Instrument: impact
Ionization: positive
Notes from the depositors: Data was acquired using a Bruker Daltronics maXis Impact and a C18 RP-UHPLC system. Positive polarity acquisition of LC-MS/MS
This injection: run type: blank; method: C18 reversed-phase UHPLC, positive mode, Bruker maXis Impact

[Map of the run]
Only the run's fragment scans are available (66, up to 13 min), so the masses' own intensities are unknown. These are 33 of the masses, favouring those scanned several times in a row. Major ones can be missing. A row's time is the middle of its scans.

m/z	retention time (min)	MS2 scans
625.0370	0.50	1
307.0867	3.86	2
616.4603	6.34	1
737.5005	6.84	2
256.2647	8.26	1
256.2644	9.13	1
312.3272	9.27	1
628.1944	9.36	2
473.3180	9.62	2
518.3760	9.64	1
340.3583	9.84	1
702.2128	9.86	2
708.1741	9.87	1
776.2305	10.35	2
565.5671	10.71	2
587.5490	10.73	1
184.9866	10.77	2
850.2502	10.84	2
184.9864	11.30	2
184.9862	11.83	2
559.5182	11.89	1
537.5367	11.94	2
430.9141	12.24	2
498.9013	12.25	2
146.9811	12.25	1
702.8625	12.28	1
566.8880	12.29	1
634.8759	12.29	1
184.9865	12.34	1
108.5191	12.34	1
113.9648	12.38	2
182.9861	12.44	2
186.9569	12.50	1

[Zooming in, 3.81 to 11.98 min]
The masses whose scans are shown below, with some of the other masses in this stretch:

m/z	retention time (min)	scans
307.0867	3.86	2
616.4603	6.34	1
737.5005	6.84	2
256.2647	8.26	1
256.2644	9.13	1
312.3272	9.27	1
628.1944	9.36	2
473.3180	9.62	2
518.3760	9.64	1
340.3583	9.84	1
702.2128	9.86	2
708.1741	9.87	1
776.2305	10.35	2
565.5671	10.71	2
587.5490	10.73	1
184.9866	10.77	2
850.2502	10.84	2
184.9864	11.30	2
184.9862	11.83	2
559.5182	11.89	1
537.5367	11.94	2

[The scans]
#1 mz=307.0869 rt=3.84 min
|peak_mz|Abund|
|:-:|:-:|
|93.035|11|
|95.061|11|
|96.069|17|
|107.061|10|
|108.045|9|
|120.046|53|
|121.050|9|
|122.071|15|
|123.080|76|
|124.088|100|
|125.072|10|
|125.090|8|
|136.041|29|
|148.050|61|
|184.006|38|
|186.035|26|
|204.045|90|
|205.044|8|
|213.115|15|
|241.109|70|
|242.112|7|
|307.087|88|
[M+H]+ of C13H14N4O3S, probably Cc1cc(C)nc(NS(=O)(=O)c2ccc(NC=O)cc2)n1.
Ranked candidates for C13H14N4O3S [M+H]+:
- Cc1cc(C)nc(NS(=O)(=O)c2ccc(NC=O)cc2)n1 0.73
- something else 0.27
Annotated peaks:
- m/z 307.087 precursor
- m/z 241.109 C13H13N4O+ (loss of H2O2S)
- m/z 213.115 C12H13N4+ (loss of CH2O3S)
- m/z 205.044 C10H9N2OS+
- m/z 204.045 C6H10N3O3S+
- m/z 184.006 C7H6NO3S+ from *S(=O)(=O)c1ccc(NC=O)cc1
- m/z 148.050 C7H6N3O+
- m/z 124.088 C6H10N3+ from *Nc1nc(C)cc(C)n1
- m/z 123.080 C8H11O+
- m/z 122.071 C6H8N3+ from *Nc1nc(C)cc(C)n1
- m/z 108.045 C6H6NO+
- m/z 107.061 C6H7N2+ from *c1nc(C)cc(C)n1
- m/z 95.061 C5H7N2+

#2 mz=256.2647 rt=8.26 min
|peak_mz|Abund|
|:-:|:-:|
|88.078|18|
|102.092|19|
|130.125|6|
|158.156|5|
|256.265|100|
C16H34NO+; most likely C16H33NO as [M+H]+. No structure assigned.

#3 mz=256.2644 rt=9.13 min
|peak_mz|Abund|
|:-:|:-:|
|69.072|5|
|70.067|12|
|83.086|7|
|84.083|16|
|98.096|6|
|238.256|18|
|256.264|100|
The ion is C16H34NO+. This scan alone may not settle the call.

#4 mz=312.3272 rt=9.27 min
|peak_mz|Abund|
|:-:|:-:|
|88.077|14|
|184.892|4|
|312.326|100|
The ion is C20H42NO+. This scan alone may not settle the call.

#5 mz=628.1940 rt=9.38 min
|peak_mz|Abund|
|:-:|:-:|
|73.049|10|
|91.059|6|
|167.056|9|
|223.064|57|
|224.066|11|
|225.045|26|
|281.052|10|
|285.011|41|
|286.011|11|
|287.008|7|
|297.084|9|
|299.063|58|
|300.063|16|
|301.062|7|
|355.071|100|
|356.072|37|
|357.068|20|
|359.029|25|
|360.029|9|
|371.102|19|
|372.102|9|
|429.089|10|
Reads as siloxane background ion.

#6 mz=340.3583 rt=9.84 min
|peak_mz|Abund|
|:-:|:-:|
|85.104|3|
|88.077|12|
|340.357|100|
Best ion formula, uncertain: C22H46NO+.
Annotated peaks:
- m/z 340.357 precursor
- m/z 88.077 C4H10NO+

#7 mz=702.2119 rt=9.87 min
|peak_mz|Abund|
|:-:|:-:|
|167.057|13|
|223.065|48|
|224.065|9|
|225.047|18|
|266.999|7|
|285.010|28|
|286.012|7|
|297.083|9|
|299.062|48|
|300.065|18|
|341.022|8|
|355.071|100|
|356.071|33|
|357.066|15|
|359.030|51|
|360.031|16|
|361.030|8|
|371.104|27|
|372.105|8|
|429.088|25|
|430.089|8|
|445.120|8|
Reads as siloxane background ion.

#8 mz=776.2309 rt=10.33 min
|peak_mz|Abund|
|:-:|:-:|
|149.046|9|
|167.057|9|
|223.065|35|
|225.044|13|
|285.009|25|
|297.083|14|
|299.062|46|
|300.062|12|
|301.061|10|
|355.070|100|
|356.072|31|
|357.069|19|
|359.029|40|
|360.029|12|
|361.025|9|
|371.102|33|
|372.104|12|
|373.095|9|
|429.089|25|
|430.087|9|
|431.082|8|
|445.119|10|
Reads as siloxane background ion.

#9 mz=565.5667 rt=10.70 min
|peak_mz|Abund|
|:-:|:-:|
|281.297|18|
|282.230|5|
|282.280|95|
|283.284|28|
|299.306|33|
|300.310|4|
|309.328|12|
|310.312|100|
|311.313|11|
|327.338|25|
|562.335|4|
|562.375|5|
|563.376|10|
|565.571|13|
[M+H]+ of C36H72N2O2; probably N-[2-(hexadecanoylamino)ethyl]octadecanamide, CCCCCCCCCCCCCCCCCC(=O)NCCNC(=O)CCCCCCCCCCCCCCC or a near isomer.
Annotated peaks:
- m/z 565.571 precursor
- m/z 327.338 C20H43N2O+
- m/z 310.312 C20H40NO+
- m/z 309.328 C20H41N2+
- m/z 299.306 C18H39N2O+
- m/z 282.280 C18H36NO+
- m/z 281.297 C18H37N2+

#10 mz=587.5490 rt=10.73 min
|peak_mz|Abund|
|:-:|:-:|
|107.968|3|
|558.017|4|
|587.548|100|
Appears at about the same time as scan 9, and the two masses fit one molecule, C36H72N2O2, as [M+H]+ there and [M+Na]+ here. That would make the ion C36H72N2NaO2+.

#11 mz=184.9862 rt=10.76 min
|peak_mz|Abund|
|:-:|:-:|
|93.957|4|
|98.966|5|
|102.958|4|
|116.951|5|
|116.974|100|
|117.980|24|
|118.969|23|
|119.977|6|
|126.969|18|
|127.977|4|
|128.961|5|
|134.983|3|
Reads as inorganic or metal-containing ion.

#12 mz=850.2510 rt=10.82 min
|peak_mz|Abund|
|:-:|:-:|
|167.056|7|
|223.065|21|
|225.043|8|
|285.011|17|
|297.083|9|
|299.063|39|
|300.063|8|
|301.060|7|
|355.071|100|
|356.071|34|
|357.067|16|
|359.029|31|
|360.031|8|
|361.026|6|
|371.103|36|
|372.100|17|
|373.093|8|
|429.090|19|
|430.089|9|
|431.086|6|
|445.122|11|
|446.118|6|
Reads as siloxane background ion.

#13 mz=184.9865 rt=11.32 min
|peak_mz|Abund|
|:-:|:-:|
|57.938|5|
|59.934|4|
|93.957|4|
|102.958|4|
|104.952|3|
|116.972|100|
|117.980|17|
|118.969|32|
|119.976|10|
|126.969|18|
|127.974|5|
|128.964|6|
Reads as inorganic or metal-containing ion.

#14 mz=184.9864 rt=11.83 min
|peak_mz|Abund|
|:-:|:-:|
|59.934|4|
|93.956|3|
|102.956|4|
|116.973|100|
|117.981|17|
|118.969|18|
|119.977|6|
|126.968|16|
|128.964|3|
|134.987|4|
Reads as inorganic or metal-containing ion.

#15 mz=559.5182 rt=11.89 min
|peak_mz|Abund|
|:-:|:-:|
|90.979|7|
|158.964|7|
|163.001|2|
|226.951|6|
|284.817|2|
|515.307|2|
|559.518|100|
The ion is C34H68N2NaO2+. This ion alone may not settle the call.

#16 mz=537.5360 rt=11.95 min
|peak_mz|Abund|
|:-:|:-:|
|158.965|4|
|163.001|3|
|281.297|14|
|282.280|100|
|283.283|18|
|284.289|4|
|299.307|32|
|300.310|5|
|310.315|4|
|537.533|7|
[M+H]+ of C34H68N2O2; a weak lead is N-[2-(hexadecanoylamino)ethyl]hexadecanamide, CCCCCCCCCCCCCCCC(=O)NCCNC(=O)CCCCCCCCCCCCCCC or something close to it. This scan alone may not settle the call.
Annotated peaks:
- m/z 537.533 precursor
- m/z 299.307 C18H39N2O+
- m/z 282.280 C18H36NO+
- m/z 281.297 C18H37N2+

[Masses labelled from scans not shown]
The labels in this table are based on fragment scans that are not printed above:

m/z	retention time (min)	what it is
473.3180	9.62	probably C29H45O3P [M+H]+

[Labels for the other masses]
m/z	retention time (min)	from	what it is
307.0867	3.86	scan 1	likely Cc1cc(C)nc(NS(=O)(=O)c2ccc(NC=O)cc2)n1, C13H14N4O3S [M+H]+
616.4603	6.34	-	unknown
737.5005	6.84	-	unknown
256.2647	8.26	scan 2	probably C16H33NO [M+H]+
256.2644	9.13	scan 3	probably C16H34NO+
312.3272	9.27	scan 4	probably C20H42NO+
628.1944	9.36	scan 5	probably a siloxane background ion
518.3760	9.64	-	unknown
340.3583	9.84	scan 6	tentatively C22H46NO+
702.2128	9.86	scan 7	probably a siloxane background ion
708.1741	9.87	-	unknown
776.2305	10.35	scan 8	probably a siloxane background ion
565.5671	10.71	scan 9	likely N-[2-(hexadecanoylamino)ethyl]octadecanamide or an isomer, C36H72N2O2 [M+H]+, usually a lab contaminant
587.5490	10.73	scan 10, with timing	probably [M+Na]+ of the molecule that gives 565.5671 (likely N-[2-(hexadecanoylamino)ethyl]octadecanamide or an isomer), usually a lab contaminant
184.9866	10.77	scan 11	probably an inorganic or metal-containing ion
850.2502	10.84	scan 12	probably a siloxane background ion
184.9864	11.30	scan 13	probably an inorganic or metal-containing ion
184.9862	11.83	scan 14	probably an inorganic or metal-containing ion
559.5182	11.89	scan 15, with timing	probably [M+Na]+ of the molecule that gives 537.5367 (tentatively N-[2-(hexadecanoylamino)ethyl]hexadecanamide or an isomer), usually a lab contaminant
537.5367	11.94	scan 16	tentatively N-[2-(hexadecanoylamino)ethyl]hexadecanamide or an isomer, C34H68N2O2 [M+H]+, usually a lab contaminant

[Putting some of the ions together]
- At 10.71 min, 2 masses probably come from one molecule, likely N-[2-(hexadecanoylamino)ethyl]octadecanamide or an isomer (C36H72N2O2), usually a lab contaminant: 565.5671 [M+H]+ and 587.5490 [M+Na]+.
- At 11.94 min, 2 masses probably come from one molecule, tentatively N-[2-(hexadecanoylamino)ethyl]hexadecanamide or an isomer (C34H68N2O2), usually a lab contaminant: 537.5367 [M+H]+ and 559.5182 [M+Na]+.